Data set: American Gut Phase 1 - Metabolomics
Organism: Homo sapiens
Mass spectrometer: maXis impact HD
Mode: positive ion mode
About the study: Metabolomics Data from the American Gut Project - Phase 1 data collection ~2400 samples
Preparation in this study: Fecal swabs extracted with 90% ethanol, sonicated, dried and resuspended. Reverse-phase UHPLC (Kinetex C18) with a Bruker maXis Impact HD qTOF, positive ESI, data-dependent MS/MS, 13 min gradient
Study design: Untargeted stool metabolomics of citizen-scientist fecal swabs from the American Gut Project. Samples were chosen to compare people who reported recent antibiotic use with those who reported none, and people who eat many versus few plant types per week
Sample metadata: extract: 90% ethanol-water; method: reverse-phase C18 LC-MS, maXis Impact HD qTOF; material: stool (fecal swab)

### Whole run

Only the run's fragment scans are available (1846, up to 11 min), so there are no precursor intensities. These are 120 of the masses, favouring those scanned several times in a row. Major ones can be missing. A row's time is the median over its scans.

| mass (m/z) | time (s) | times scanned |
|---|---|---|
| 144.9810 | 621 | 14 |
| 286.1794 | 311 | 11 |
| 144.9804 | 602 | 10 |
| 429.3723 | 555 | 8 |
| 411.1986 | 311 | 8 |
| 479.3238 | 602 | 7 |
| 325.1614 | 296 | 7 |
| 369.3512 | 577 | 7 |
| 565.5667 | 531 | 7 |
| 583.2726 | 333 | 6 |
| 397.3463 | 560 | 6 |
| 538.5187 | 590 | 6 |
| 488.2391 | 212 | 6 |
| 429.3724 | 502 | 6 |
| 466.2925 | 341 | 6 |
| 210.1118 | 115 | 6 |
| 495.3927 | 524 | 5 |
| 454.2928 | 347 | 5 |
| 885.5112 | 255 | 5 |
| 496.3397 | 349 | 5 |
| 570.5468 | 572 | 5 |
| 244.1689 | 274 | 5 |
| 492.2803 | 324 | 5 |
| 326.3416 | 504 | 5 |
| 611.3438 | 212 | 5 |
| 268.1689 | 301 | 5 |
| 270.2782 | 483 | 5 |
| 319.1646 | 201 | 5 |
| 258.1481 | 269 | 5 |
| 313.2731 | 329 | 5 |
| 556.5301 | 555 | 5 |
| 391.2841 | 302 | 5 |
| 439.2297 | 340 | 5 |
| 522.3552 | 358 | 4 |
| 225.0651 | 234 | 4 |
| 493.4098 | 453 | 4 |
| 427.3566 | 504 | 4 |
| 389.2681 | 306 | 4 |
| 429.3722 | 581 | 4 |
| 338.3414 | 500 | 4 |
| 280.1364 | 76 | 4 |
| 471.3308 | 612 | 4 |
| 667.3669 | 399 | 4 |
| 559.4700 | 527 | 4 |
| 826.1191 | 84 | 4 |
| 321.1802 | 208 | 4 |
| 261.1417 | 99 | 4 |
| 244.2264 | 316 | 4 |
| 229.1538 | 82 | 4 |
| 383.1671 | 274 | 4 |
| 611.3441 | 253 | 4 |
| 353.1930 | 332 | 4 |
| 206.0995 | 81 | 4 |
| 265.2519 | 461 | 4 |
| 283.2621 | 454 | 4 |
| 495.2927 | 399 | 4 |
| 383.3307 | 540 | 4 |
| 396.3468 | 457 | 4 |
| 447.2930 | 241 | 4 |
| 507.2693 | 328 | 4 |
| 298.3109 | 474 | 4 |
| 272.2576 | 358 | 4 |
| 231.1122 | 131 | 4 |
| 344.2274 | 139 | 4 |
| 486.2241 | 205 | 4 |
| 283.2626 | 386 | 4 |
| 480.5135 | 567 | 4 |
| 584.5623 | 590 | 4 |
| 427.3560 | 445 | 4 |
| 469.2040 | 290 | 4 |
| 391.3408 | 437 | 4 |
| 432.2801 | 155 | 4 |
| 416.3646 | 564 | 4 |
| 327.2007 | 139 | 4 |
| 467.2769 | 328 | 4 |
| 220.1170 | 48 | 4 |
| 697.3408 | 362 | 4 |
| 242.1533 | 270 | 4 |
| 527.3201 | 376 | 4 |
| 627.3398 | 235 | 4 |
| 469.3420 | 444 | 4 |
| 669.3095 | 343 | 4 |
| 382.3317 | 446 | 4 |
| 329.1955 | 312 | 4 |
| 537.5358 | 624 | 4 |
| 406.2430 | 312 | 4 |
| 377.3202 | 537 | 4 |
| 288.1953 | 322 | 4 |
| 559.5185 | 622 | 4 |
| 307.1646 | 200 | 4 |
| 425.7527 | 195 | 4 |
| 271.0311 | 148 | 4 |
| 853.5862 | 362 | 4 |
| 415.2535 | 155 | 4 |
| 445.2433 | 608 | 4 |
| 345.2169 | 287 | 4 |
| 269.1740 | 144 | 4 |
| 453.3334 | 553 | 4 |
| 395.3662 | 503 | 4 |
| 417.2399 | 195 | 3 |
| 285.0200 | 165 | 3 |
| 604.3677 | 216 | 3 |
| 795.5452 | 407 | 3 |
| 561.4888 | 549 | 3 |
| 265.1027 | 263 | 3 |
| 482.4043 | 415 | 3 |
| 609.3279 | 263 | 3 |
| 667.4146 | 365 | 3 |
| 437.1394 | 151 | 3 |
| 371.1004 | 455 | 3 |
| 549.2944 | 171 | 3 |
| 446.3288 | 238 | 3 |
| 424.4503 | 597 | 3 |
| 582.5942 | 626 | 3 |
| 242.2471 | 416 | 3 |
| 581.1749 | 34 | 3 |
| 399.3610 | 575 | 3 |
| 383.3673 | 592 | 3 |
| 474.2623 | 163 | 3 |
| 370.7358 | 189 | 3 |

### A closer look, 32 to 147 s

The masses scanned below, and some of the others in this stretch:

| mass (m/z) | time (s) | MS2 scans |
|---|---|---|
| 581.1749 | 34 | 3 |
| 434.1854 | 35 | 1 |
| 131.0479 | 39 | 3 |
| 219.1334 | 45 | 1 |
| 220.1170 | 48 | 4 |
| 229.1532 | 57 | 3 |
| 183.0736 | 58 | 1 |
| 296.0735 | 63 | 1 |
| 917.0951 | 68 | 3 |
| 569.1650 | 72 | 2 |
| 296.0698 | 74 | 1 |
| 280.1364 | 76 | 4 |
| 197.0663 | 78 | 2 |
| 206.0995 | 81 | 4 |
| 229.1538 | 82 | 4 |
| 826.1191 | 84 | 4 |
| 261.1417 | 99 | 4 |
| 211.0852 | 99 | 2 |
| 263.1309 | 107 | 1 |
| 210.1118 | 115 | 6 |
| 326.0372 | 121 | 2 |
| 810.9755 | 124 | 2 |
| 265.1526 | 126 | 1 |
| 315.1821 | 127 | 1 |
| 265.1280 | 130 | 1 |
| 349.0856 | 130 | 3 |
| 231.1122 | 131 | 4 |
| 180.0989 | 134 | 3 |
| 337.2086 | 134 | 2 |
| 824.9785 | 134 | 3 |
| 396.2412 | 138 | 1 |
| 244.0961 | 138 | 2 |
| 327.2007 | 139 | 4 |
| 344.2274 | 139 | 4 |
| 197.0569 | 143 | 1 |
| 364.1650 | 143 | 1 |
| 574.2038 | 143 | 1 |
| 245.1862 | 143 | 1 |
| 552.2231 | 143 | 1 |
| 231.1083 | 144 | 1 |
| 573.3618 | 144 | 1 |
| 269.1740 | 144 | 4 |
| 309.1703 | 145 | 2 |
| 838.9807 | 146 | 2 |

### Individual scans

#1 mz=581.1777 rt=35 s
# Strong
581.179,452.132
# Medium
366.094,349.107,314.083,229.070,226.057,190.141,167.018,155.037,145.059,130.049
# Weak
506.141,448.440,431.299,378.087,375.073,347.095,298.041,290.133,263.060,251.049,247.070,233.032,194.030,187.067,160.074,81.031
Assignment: Losses from the precursor: C5H7NO3 to 452.132. Low-mass fragments fit 145.059 C5H9N2O3+, 130.049 C5H8NO3+.

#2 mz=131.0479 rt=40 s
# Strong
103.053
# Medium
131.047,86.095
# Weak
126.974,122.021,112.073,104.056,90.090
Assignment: Losses from the precursor: CO to 103.053. Low-mass fragments fit 103.053 C8H7+.

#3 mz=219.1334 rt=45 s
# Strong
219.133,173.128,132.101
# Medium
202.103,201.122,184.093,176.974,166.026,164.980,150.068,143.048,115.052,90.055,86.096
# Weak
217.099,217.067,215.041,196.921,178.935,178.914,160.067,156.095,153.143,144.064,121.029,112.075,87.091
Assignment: Peaks explained: 201.122 C9H17N2O3+, 173.128 C8H17N2O2+, 132.101 C6H14NO2+, 90.055 C3H8NO2+, 87.091 C4H11N2+, 86.096 C5H12N+. C9H19N2O4+; most likely C9H18N2O4 as [M+H]+. No structure assigned. Estimated probability 0.93. Class: Carboxylic acids and derivatives.
Structure candidates for C9H18N2O4 [M+H]+, most likely first: 0.20 Serylleucine, CC(C)CC(NC(=O)C(N)CO)C(=O)O | 0.11 CC(C)CC(NC(=O)C(O)CN)C(=O)O | 0.69 other

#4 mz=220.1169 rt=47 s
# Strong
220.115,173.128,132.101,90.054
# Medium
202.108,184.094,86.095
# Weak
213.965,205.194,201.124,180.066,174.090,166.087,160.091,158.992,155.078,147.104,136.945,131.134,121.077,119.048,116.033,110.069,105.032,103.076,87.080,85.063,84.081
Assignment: The ion is C9H18NO5+. This scan alone may not settle the call.

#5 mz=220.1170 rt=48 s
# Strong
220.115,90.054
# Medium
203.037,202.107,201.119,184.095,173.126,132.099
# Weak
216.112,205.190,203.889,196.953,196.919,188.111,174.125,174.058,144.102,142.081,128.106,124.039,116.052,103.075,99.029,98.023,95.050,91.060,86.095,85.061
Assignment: Losses from the precursor: 2 H2O to 184.095. Peaks explained: 202.107 C9H16NO4+, 184.095 C9H14NO3+, 98.023 C4H4NO2+, 90.054 C3H8NO2+. Tentatively pantothenic acid, CC(C)(CO)C(O)C(=O)NCCC(=O)O (C9H17NO5, [M+H]+).

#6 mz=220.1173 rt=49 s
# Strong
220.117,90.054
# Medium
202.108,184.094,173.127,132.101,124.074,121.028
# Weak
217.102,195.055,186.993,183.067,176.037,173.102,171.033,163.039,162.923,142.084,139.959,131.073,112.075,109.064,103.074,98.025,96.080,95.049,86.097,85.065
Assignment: Fragment formulas: 132.101 C6H14NO2+, 124.074 C7H10NO+, 121.028 C7H5O2+, 90.054 C3H8NO2+. [M+H]+ of C9H17NO5; a weak lead is pantothenic acid, CC(C)(CO)C(O)C(=O)NCCC(=O)O or something close to it. Estimated probability 0.56.
Structure candidates for C9H17NO5 [M+H]+, most likely first: 0.35 pantothenic acid, CC(C)(CO)C(O)C(=O)NCCC(=O)O | 0.04 2-[(2,4-dihydroxy-3,3-dimethylbutanoyl)amino]propanoic acid, CC(NC(=O)C(O)C(C)(C)CO)C(=O)O | 0.61 other

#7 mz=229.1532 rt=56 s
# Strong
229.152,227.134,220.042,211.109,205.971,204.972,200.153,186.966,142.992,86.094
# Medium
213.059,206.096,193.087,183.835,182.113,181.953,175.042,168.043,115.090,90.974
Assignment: Ion formula probably C11H21N2O3+. This scan alone may not settle the call. Some main peaks are unassigned, so the spectrum may be mixed.

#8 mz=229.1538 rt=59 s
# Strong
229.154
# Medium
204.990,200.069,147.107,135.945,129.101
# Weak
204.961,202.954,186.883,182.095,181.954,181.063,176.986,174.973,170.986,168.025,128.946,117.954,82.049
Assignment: Ion formula probably C11H21N2O3+. This scan alone may not settle the call.

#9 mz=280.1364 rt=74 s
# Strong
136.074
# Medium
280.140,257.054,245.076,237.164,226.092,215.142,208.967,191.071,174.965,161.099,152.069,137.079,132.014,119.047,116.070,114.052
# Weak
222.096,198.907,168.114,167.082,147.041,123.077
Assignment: Ion formula probably C15H22NO2S+. This scan alone may not settle the call. Estimated probability 0.68.

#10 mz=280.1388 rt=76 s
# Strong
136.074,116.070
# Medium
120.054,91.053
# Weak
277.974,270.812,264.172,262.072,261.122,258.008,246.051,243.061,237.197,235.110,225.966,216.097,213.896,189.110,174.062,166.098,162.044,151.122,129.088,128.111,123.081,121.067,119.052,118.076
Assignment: Low-mass fragments fit 116.070 C5H10NO2+. Formula candidates: C11H22NO7+ 0.24; C12H26NO2S2+ 0.13.

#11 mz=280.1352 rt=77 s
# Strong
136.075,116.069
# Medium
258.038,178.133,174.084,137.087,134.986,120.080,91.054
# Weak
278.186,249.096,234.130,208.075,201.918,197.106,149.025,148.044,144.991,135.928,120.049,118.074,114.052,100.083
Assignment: Ion formula probably C15H22NO2S+. This scan alone may not settle the call. Estimated probability 0.73.

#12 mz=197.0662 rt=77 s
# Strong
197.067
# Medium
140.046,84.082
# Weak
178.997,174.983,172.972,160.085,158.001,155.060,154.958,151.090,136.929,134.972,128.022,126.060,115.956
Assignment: The ion is C7H9N4O3+. This scan alone may not settle the call.

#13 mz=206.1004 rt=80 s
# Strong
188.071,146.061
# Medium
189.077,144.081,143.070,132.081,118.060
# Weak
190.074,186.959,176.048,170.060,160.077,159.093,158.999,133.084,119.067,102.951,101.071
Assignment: Low-mass fragments fit 143.070 C7H11O3+, 132.081 C9H10N+.

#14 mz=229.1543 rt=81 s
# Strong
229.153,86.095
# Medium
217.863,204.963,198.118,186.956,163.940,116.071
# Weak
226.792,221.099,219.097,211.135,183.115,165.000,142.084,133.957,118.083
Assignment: The ion is C11H21N2O3+. This scan alone may not settle the call.

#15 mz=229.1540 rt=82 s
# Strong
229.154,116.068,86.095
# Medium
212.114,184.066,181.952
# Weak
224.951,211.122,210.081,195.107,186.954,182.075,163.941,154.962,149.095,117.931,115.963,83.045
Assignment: Peaks explained: 149.095 C10H13O+, 86.095 C5H12N+. C11H21N2O3+; most likely C11H20N2O3 as [M+H]+. No structure assigned.

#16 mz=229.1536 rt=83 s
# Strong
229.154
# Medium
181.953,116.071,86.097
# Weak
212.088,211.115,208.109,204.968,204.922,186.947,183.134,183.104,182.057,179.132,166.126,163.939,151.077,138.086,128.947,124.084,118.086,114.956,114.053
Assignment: The ion is C11H21N2O3+. This scan alone may not settle the call.

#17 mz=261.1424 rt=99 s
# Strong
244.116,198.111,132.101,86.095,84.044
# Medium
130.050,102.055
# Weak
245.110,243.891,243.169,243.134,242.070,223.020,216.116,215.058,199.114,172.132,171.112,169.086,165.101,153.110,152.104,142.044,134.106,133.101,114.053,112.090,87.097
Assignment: Formula C11H20N2O5, ion [M+H]+. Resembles gamma-Glutamylleucine (C(C(C)C)C(N=C(O)CCC(N)C(=O)O)C(=O)O) but not peak for peak; possibly an isomer.

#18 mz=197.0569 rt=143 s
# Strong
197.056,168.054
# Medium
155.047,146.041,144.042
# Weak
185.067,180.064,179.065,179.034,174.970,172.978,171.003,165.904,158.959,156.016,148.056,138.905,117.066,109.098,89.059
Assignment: The ion is C11H10NaO2+. Another ion of the same compound would help confirm this. Estimated probability 0.90.

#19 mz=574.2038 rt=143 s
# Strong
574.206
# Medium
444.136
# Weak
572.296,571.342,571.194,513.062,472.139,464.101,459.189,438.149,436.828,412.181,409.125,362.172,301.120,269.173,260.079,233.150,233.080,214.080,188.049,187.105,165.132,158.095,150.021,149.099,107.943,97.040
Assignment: Low-mass fragments fit 158.095 C11H12N+.

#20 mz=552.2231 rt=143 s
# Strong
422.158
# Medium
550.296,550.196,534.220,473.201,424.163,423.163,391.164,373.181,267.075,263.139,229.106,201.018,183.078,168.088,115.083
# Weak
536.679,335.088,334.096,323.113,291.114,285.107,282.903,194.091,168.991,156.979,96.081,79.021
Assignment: Low-mass fragments fit 96.081 C6H10N+.

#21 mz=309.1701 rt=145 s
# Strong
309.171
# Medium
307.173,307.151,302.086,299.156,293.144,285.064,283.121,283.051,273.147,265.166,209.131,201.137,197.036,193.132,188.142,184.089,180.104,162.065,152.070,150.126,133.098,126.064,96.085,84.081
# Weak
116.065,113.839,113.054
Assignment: Losses from the precursor: 2 H2O to 273.147.

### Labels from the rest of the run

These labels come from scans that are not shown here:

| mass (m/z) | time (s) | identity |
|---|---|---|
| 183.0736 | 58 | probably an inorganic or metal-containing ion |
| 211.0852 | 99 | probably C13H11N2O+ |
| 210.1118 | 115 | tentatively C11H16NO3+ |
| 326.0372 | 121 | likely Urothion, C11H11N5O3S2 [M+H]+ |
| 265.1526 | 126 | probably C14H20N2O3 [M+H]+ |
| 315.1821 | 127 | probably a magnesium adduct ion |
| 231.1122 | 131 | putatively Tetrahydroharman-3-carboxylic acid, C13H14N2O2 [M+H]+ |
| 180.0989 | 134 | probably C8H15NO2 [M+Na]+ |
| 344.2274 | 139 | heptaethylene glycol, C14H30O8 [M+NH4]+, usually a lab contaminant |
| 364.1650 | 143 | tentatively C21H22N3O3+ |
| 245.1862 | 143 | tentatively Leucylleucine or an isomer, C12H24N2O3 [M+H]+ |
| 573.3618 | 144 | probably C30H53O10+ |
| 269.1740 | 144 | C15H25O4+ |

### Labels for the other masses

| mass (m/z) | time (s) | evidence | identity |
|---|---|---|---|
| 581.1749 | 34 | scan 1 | not assigned |
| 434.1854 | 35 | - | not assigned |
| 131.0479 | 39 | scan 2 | not assigned |
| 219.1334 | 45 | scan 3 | probably C9H18N2O4 [M+H]+ |
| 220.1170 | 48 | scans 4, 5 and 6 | tentatively pantothenic acid, C9H17NO5 [M+H]+ |
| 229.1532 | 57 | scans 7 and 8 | tentatively C11H21N2O3+ (the spectrum may be mixed) |
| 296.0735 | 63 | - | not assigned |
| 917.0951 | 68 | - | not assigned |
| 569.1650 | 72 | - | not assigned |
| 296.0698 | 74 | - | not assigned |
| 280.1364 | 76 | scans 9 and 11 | tentatively C15H22NO2S+ |
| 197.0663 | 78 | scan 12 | probably C7H9N4O3+ |
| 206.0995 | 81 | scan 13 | not assigned |
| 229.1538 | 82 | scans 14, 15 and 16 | probably C11H20N2O3 [M+H]+ |
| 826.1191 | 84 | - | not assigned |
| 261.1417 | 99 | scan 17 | tentatively gamma-Glutamylleucine or an isomer, C11H20N2O5 [M+H]+ |
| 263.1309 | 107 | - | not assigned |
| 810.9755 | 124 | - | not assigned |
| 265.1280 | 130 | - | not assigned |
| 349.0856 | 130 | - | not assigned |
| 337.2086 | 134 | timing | probably [2M+Na]+ of the molecule that gives 180.0989 (C8H15NO2) |
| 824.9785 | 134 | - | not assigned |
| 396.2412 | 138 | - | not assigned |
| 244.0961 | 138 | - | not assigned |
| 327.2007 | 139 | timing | probably [M+H]+ of the molecule that gives 344.2274 (heptaethylene glycol), usually a lab contaminant |
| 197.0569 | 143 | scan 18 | probably C11H10NaO2+ |
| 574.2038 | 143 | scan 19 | not assigned |
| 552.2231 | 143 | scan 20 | not assigned |
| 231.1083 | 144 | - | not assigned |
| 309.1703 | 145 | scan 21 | not assigned |
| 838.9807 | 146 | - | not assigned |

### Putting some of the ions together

- At 134 s, 2 masses probably come from one molecule, C8H15NO2: 180.0989 [M+Na]+ and 337.2086 [2M+Na]+.
- At 139 s, 2 masses probably come from one molecule, heptaethylene glycol (C14H30O8), usually a lab contaminant: 344.2274 [M+NH4]+ and 327.2007 [M+H]+.